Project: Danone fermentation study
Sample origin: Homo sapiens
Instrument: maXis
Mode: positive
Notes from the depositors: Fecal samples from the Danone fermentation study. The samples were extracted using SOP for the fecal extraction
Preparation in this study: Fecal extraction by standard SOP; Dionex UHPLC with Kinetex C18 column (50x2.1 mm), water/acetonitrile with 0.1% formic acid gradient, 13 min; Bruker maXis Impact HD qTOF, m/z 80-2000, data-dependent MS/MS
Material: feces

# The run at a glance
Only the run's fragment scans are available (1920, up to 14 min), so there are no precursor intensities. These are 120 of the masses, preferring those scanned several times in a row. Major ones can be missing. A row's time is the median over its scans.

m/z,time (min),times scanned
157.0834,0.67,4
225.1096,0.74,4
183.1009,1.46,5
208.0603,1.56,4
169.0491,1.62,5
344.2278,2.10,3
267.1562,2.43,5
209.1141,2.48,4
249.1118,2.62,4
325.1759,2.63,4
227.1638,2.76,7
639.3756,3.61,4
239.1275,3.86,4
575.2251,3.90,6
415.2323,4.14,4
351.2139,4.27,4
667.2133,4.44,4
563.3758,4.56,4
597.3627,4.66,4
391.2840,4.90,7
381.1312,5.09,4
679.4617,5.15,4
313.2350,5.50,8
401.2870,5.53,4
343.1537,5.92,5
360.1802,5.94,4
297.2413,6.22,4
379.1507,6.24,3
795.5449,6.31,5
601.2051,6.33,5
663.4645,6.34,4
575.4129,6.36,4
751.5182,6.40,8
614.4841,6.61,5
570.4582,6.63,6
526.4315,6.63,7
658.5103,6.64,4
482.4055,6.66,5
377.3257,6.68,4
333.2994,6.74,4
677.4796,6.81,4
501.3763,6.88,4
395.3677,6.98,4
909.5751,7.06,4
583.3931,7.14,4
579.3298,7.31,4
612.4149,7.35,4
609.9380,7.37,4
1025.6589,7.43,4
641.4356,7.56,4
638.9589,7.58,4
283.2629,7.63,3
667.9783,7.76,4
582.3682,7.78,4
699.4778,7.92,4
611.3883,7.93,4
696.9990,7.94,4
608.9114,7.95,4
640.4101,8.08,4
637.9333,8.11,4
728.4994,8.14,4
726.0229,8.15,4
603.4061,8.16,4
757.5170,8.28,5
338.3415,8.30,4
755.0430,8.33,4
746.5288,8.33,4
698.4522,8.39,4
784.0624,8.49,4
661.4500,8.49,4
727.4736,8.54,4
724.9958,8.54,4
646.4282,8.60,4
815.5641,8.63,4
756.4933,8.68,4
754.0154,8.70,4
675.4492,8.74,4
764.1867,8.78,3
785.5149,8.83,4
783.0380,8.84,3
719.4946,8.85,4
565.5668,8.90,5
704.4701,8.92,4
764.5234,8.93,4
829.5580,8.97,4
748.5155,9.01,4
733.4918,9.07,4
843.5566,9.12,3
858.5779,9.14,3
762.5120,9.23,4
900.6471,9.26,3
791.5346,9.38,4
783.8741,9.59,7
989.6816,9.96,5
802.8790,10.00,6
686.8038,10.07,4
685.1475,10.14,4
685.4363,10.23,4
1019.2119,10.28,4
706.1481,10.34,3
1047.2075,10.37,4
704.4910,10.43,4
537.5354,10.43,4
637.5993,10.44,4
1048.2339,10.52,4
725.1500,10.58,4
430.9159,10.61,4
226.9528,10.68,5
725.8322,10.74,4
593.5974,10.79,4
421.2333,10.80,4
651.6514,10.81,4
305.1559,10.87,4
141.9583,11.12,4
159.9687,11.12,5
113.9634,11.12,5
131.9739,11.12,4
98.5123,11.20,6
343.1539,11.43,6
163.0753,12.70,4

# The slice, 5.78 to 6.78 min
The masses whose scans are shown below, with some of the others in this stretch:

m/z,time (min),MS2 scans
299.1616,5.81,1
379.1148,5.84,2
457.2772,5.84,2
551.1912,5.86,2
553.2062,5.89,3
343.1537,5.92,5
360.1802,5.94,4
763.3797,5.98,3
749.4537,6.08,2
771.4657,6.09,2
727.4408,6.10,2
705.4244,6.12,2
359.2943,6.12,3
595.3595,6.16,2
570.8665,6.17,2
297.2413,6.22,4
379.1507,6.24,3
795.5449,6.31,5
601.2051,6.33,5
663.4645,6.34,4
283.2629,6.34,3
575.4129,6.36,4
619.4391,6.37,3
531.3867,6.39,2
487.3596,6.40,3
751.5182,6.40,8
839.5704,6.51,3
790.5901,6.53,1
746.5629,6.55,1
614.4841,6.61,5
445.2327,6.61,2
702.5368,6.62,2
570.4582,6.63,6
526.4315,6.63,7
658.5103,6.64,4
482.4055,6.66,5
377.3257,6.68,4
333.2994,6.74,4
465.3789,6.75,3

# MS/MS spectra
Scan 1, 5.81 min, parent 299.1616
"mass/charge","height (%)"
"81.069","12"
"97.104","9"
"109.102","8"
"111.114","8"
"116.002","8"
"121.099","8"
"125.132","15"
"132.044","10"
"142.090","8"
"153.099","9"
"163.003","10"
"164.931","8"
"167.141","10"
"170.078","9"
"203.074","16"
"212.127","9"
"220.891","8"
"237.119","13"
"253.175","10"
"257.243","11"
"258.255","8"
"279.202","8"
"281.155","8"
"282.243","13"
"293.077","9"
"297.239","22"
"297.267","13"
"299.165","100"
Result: Small ions: 125.132 C9H17+.

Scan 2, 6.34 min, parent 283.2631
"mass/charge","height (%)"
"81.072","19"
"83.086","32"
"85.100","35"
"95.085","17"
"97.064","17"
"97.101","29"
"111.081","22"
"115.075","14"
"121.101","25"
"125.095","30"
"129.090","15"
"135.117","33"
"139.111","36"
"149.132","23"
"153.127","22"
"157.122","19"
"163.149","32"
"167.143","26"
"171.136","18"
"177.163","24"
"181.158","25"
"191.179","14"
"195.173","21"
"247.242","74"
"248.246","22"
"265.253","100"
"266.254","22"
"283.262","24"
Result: Ion formula C18H35O2+; adduct and structure open. Estimated probability 1.00.
Peak formulas, by exact mass:
  83.086: C6H11+
  85.100: C6H13+
  95.085: C7H11+
  97.064: C6H9O+
  97.101: C7H13+
  111.081: C7H11O+
  115.075: C6H11O2+
  121.101: C9H13+
  135.117: C10H15+
  139.111: C9H15O+
  149.132: C11H17+
  153.127: C10H17O+
  157.122: C9H17O2+
  167.143: C11H19O+
  181.158: C12H21O+
  195.173: C13H23O+ (C5H12O lost)
  247.242: C18H31+ (2 H2O lost)
  265.253: C18H33O+ (H2O lost)
  283.262: C18H35O2+ (precursor)

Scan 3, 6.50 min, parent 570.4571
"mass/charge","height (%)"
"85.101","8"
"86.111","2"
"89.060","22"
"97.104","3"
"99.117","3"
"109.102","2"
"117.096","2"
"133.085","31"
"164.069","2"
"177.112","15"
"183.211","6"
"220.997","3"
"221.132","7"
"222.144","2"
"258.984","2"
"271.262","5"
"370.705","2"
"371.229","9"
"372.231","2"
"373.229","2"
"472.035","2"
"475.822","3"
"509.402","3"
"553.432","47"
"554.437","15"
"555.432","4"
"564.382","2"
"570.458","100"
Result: Likely formula C29H60O9 ([M+NH4]+, ion C29H64NO9+). Estimated probability 0.92.
Ranked candidates for C29H60O9 [M+NH4]+:
  CCCCCCCCCCCCCOCCOCCOCCOCCOCCOCCOCCOCCO, p=0.33
  CC(C)CCCCCCCCCCOCCOCCOCCOCCOCCOCCOCCOCCO, p=0.07
  not listed, p=0.60
Peak formulas, by exact mass:
  85.101: C6H13+
  89.060: C4H9O2+
  99.117: C7H15+
  109.102: C8H13+
  133.085: C6H13O3+
  177.112: C8H17O4+
  183.211: C13H27+
  221.132: C17H17+
  271.262: C17H35O2+
  371.229: C16H35O9+
  509.402: C27H57O8+ (C2H7NO lost)
  553.432: C29H61O9+ (NH3 lost)
  570.458: C29H64NO9+ (precursor)

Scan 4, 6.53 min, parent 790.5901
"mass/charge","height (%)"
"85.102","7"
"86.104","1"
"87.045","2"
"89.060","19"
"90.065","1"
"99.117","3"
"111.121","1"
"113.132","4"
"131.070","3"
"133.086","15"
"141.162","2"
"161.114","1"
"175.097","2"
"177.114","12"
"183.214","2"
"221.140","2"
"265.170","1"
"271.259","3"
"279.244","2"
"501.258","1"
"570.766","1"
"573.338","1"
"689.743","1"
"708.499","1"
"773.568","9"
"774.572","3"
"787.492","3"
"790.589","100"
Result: Ion formula C39H84NO14+; adduct and structure open. Estimated probability 0.92. Class: Organooxygen compounds.
Peak formulas, by exact mass:
  89.060: C4H9O2+
  99.117: C7H15+
  113.132: C8H17+
  131.070: C6H11O3+
  133.086: C6H13O3+
  175.097: C8H15O4+
  177.114: C11H15NO+•
  790.589: C39H84NO14+ (precursor)

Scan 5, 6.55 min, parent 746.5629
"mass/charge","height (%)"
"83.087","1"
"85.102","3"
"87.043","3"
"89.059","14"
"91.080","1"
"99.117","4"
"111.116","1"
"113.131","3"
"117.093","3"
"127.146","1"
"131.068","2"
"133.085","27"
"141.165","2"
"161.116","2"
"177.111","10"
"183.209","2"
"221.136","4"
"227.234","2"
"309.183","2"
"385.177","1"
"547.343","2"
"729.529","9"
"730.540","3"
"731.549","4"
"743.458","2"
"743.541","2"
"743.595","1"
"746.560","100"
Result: Likely formula C37H76O13 ([M+NH4]+, ion C37H80NO13+). Estimated probability 0.93. Class: Organooxygen compounds.
Ranked candidates for C37H76O13 [M+NH4]+:
  CCCCCCCCCCCCCOCCOCCOCCOCCOCCOCCOCCOCCOCCOCCOCCOCCO, p=0.34
  CC(C)CCCCCCCCCCOCCOCCOCCOCCOCCOCCOCCOCCOCCOCCOCCOCCO, p=0.06
  not listed, p=0.60
Peak formulas, by exact mass:
  85.102: C6H13+
  87.043: C4H7O2+
  89.059: C4H9O2+
  99.117: C7H15+
  111.116: C8H15+
  133.085: C6H13O3+
  161.116: C8H17O3+
  177.111: C8H17O4+
  309.183: C21H25O2+
  746.560: C37H80NO13+ (precursor)

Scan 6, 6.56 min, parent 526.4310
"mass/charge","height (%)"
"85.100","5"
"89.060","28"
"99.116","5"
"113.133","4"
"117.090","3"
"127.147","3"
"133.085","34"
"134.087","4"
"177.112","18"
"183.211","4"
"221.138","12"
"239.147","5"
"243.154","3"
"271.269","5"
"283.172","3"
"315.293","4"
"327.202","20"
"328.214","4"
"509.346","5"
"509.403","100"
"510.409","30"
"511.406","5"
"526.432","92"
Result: Likely formula C27H56O8 ([M+NH4]+, ion C27H60NO8+). Estimated probability 0.91. Class: Organooxygen compounds.
Ranked candidates for C27H56O8 [M+NH4]+:
  CCCCCCCCCCCCCOCCOCCOCCOCCOCCOCCOCCO, p=0.23
  CC(C)CCCCCCCCCCOCCOCCOCCOCCOCCOCCOCCO, p=0.16
  not listed, p=0.61
Peak formulas, by exact mass:
  85.100: C6H13+
  99.116: C7H15+
  239.147: C10H23O6+
  327.202: C14H31O8+
  509.403: C27H57O8+ (NH3 lost)
  526.432: C27H60NO8+ (precursor)

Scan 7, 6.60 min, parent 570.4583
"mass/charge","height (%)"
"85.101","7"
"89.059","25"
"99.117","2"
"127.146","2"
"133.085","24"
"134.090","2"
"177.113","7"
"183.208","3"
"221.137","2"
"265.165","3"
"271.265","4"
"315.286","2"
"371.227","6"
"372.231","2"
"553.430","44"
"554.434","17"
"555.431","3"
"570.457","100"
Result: Likely formula C29H60O9 ([M+NH4]+, ion C29H64NO9+). Estimated probability 0.96. Class: Organooxygen compounds.
Ranked candidates for C29H60O9 [M+NH4]+:
  CCCCCCCCCCCCCOCCOCCOCCOCCOCCOCCOCCOCCO, p=0.33
  CC(C)CCCCCCCCCCOCCOCCOCCOCCOCCOCCOCCOCCO, p=0.07
  not listed, p=0.60
Peak formulas, by exact mass:
  85.101: C6H13+
  89.059: C4H9O2+
  133.085: C6H13O3+
  177.113: C8H17O4+
  265.165: C12H25O6+
  371.227: C16H35O9+
  553.430: C29H61O9+ (NH3 lost)
  570.457: C29H64NO9+ (precursor)

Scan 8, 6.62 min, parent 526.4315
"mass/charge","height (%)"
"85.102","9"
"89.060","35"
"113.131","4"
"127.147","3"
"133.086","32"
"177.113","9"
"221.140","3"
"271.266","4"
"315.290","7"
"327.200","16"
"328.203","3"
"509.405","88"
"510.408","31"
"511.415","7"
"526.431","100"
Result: Likely formula C27H56O8 ([M+NH4]+, ion C27H60NO8+). Estimated probability 0.92. Class: Organooxygen compounds.
Ranked candidates for C27H56O8 [M+NH4]+:
  CCCCCCCCCCCCCOCCOCCOCCOCCOCCOCCOCCO, p=0.23
  CC(C)CCCCCCCCCCOCCOCCOCCOCCOCCOCCOCCO, p=0.16
  not listed, p=0.61
Peak formulas, by exact mass:
  85.102: C6H13+
  327.200: C14H31O8+
  509.405: C27H57O8+ (NH3 lost)
  526.431: C27H60NO8+ (precursor)

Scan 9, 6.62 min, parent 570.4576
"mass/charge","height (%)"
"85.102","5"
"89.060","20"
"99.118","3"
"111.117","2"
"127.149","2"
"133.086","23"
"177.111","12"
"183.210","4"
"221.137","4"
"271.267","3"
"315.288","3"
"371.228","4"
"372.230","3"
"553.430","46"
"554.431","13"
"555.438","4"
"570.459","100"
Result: Likely formula C29H60O9 ([M+NH4]+, ion C29H64NO9+). Estimated probability 0.96. Class: Organooxygen compounds.
Ranked candidates for C29H60O9 [M+NH4]+:
  CCCCCCCCCCCCCOCCOCCOCCOCCOCCOCCOCCOCCO, p=0.33
  CC(C)CCCCCCCCCCOCCOCCOCCOCCOCCOCCOCCOCCO, p=0.07
  not listed, p=0.60
Peak formulas, by exact mass:
  85.102: C6H13+
  89.060: C4H9O2+
  99.118: C7H15+
  133.086: C6H13O3+
  177.111: C8H17O4+
  183.210: C13H27+
  221.137: C10H21O5+
  371.228: C16H35O9+
  553.430: C29H61O9+ (NH3 lost)
  570.459: C29H64NO9+ (precursor)

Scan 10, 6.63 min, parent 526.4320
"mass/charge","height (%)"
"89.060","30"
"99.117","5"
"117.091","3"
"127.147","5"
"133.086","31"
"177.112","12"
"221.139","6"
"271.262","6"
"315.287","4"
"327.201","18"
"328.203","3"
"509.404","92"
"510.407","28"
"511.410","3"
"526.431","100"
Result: Likely formula C27H56O8 ([M+NH4]+, ion C27H60NO8+). Estimated probability 0.91. Class: Organooxygen compounds.
Ranked candidates for C27H56O8 [M+NH4]+:
  CCCCCCCCCCCCCOCCOCCOCCOCCOCCOCCOCCO, p=0.23
  CC(C)CCCCCCCCCCOCCOCCOCCOCCOCCOCCOCCO, p=0.16
  not listed, p=0.61
Peak formulas, by exact mass:
  99.117: C7H15+
  127.147: C9H19+
  271.262: C17H35O2+
  327.201: C14H31O8+
  509.404: C27H57O8+ (NH3 lost)
  526.431: C27H60NO8+ (precursor)

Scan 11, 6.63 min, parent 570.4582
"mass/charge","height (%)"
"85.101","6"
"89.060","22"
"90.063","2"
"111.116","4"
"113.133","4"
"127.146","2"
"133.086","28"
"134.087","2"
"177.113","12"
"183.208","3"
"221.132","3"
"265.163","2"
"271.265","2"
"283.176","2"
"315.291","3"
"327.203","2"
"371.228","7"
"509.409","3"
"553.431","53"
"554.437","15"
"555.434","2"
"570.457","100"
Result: Likely formula C29H60O9 ([M+NH4]+, ion C29H64NO9+). Estimated probability 0.96.
Ranked candidates for C29H60O9 [M+NH4]+:
  CCCCCCCCCCCCCOCCOCCOCCOCCOCCOCCOCCOCCO, p=0.33
  CC(C)CCCCCCCCCCOCCOCCOCCOCCOCCOCCOCCOCCO, p=0.07
  not listed, p=0.60
Peak formulas, by exact mass:
  85.101: C6H13+
  89.060: C4H9O2+
  111.116: C8H15+
  113.133: C8H17+
  133.086: C6H13O3+
  177.113: C8H17O4+
  221.132: C17H17+
  265.163: C12H25O6+
  371.228: C16H35O9+
  553.431: C29H61O9+ (NH3 lost)
  570.457: C29H64NO9+ (precursor)

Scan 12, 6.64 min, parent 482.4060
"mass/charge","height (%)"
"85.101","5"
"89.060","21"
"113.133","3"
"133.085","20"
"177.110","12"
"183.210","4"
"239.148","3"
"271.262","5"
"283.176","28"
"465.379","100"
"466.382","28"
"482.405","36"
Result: Likely formula C25H52O7 ([M+NH4]+, ion C25H56NO7+). Estimated probability 0.90. Class: Organooxygen compounds.
Ranked candidates for C25H52O7 [M+NH4]+:
  CCCCCCCCCCCCCOCCOCCOCCOCCOCCOCCO, p=0.33
  CC(C)CCCCCCCCCCOCCOCCOCCOCCOCCOCCO, p=0.15
  not listed, p=0.52
Peak formulas, by exact mass:
  85.101: C6H13+
  283.176: C12H27O7+
  465.379: C25H53O7+ (NH3 lost)
  482.405: C25H56NO7+ (precursor)

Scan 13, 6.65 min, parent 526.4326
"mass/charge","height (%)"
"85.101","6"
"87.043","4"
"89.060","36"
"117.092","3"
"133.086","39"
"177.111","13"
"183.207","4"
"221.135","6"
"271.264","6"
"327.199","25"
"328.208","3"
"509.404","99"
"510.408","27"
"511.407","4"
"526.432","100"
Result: Likely formula C27H56O8 ([M+NH4]+, ion C27H60NO8+). Estimated probability 0.91. Class: Organooxygen compounds.
Ranked candidates for C27H56O8 [M+NH4]+:
  CCCCCCCCCCCCCOCCOCCOCCOCCOCCOCCOCCO, p=0.23
  CC(C)CCCCCCCCCCOCCOCCOCCOCCOCCOCCOCCO, p=0.16
  not listed, p=0.61
Peak formulas, by exact mass:
  85.101: C6H13+
  271.264: C17H35O2+
  509.404: C27H57O8+ (NH3 lost)
  526.432: C27H60NO8+ (precursor)

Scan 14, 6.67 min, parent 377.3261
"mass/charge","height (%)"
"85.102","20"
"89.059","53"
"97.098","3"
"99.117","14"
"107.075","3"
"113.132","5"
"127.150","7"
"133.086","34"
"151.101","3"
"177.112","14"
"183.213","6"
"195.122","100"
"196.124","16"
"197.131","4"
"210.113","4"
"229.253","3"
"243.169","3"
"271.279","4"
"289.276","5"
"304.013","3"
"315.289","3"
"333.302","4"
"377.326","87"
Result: Likely formula C21H44O5 ([M+H]+, ion C21H45O5+). Estimated probability 0.96.
Ranked candidates for C21H44O5 [M+H]+:
  2-[2-[2-(2-tridecoxyethoxy)ethoxy]ethoxy]ethanol, CCCCCCCCCCCCCOCCOCCOCCOCCO, p=0.43
  2-[2-[2-[2-(11-methyldodecoxy)ethoxy]ethoxy]ethoxy]ethanol, CC(C)CCCCCCCCCCOCCOCCOCCOCCO, p=0.05
  not listed, p=0.52
Peak formulas, by exact mass:
  99.117: C7H15+
  113.132: C8H17+
  195.122: C8H19O5+
  377.326: C21H45O5+ (precursor)

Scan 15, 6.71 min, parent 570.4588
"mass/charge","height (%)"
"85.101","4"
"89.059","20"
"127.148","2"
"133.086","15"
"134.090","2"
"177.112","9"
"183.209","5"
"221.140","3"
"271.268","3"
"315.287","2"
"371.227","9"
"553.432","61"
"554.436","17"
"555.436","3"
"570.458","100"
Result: Likely formula C29H60O9 ([M+NH4]+, ion C29H64NO9+). Estimated probability 0.97. Class: Organooxygen compounds.
Ranked candidates for C29H60O9 [M+NH4]+:
  CCCCCCCCCCCCCOCCOCCOCCOCCOCCOCCOCCOCCO, p=0.33
  CC(C)CCCCCCCCCCOCCOCCOCCOCCOCCOCCOCCOCCO, p=0.07
  not listed, p=0.60
Peak formulas, by exact mass:
  85.101: C6H13+
  89.059: C4H9O2+
  133.086: C6H13O3+
  177.112: C8H17O4+
  371.227: C16H35O9+
  553.432: C29H61O9+ (NH3 lost)
  570.458: C29H64NO9+ (precursor)

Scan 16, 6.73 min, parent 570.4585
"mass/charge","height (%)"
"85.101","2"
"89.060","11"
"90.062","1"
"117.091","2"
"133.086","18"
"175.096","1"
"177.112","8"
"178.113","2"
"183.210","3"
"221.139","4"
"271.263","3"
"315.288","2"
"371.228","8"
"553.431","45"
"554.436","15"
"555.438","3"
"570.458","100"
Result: Likely formula C29H60O9 ([M+NH4]+, ion C29H64NO9+). Estimated probability 0.96. Class: Organooxygen compounds.
Ranked candidates for C29H60O9 [M+NH4]+:
  CCCCCCCCCCCCCOCCOCCOCCOCCOCCOCCOCCOCCO, p=0.33
  CC(C)CCCCCCCCCCOCCOCCOCCOCCOCCOCCOCCOCCO, p=0.07
  not listed, p=0.60
Peak formulas, by exact mass:
  85.101: C6H13+
  89.060: C4H9O2+
  133.086: C6H13O3+
  177.112: C8H17O4+
  183.210: C13H27+
  221.139: C10H21O5+
  271.263: C17H35O2+
  371.228: C16H35O9+
  553.431: C29H61O9+ (NH3 lost)
  570.458: C29H64NO9+ (precursor)

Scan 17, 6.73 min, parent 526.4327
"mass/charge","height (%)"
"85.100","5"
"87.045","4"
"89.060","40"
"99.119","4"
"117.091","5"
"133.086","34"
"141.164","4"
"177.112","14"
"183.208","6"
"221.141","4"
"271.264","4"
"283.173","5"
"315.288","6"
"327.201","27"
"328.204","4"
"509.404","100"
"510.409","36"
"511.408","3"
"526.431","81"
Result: Likely formula C27H56O8 ([M+NH4]+, ion C27H60NO8+). Estimated probability 0.91.
Ranked candidates for C27H56O8 [M+NH4]+:
  CCCCCCCCCCCCCOCCOCCOCCOCCOCCOCCOCCO, p=0.23
  CC(C)CCCCCCCCCCOCCOCCOCCOCCOCCOCCOCCO, p=0.16
  not listed, p=0.61
Peak formulas, by exact mass:
  85.100: C6H13+
  117.091: C6H13O2+
  141.164: C10H21+
  283.173: C12H27O7+
  327.201: C14H31O8+
  509.404: C27H57O8+ (NH3 lost)
  526.431: C27H60NO8+ (precursor)

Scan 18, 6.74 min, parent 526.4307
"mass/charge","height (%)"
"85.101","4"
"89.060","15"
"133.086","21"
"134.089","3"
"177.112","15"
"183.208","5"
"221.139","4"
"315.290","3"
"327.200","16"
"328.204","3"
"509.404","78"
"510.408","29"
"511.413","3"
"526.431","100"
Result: Likely formula C27H56O8 ([M+NH4]+, ion C27H60NO8+). Estimated probability 0.92. Class: Organooxygen compounds.
Ranked candidates for C27H56O8 [M+NH4]+:
  CCCCCCCCCCCCCOCCOCCOCCOCCOCCOCCOCCO, p=0.23
  CC(C)CCCCCCCCCCOCCOCCOCCOCCOCCOCCOCCO, p=0.16
  not listed, p=0.61
Peak formulas, by exact mass:
  85.101: C6H13+
  327.200: C14H31O8+
  509.404: C27H57O8+ (NH3 lost)
  526.431: C27H60NO8+ (precursor)

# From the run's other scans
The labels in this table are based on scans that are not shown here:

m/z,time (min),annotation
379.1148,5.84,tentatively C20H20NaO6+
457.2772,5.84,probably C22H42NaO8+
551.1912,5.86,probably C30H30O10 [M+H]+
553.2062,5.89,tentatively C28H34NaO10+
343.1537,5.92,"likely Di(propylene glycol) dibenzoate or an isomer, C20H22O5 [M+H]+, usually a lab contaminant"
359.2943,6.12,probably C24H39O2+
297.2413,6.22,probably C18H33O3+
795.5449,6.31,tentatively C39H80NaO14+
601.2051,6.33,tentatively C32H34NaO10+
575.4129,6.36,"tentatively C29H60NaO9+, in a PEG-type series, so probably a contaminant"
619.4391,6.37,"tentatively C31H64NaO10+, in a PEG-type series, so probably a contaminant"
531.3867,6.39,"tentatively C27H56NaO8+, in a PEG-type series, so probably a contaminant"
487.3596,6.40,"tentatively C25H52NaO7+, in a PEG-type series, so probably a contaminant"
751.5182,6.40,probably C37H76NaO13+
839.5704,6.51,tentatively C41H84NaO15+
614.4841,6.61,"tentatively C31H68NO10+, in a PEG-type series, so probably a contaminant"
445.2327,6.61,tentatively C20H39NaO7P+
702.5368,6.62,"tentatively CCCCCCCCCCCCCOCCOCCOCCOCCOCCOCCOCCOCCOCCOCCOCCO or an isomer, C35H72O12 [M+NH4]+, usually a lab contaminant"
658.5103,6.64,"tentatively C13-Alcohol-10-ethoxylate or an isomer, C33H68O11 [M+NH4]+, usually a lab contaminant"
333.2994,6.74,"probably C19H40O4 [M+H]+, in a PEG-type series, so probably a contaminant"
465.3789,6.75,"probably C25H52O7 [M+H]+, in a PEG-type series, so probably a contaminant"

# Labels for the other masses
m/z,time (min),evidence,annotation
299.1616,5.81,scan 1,unassigned
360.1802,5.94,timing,"probably [M+NH4]+ of the molecule that gives 343.1537 (likely Di(propylene glycol) dibenzoate or an isomer), usually a lab contaminant"
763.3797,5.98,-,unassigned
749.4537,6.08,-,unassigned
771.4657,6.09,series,"probably a PEG-type polymer or detergent, in a series 44.026 Da apart in neutral mass"
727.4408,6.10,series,"probably a PEG-type polymer or detergent, in a series 44.026 Da apart in neutral mass"
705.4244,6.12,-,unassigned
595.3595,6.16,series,"probably a PEG-type polymer or detergent, in a series 44.026 Da apart in neutral mass"
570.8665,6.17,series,"probably a PEG-type polymer or detergent, in a series 44.026 Da apart in neutral mass"
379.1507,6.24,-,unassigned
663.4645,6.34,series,"probably a PEG-type polymer or detergent, in a series 44.026 Da apart in neutral mass"
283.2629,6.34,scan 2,C18H35O2+
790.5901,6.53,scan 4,"C39H84NO14+, in a PEG-type series, so probably a contaminant"
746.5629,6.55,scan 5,"probably C37H76O13 [M+NH4]+, in a PEG-type series, so probably a contaminant"
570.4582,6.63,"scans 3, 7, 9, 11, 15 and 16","probably C29H60O9 [M+NH4]+, in a PEG-type series, so probably a contaminant"
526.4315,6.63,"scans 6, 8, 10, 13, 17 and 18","probably C27H56O8 [M+NH4]+, in a PEG-type series, so probably a contaminant"
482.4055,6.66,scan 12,"probably C25H52O7 [M+NH4]+, in a PEG-type series, so probably a contaminant"
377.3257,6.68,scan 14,"probably C21H44O5 [M+H]+, in a PEG-type series, so probably a contaminant"

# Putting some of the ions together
- At 5.92 min, 2 masses probably come from one molecule, likely Di(propylene glycol) dibenzoate or an isomer (C20H22O5), usually a lab contaminant: 343.1537 [M+H]+ and 360.1802 [M+NH4]+.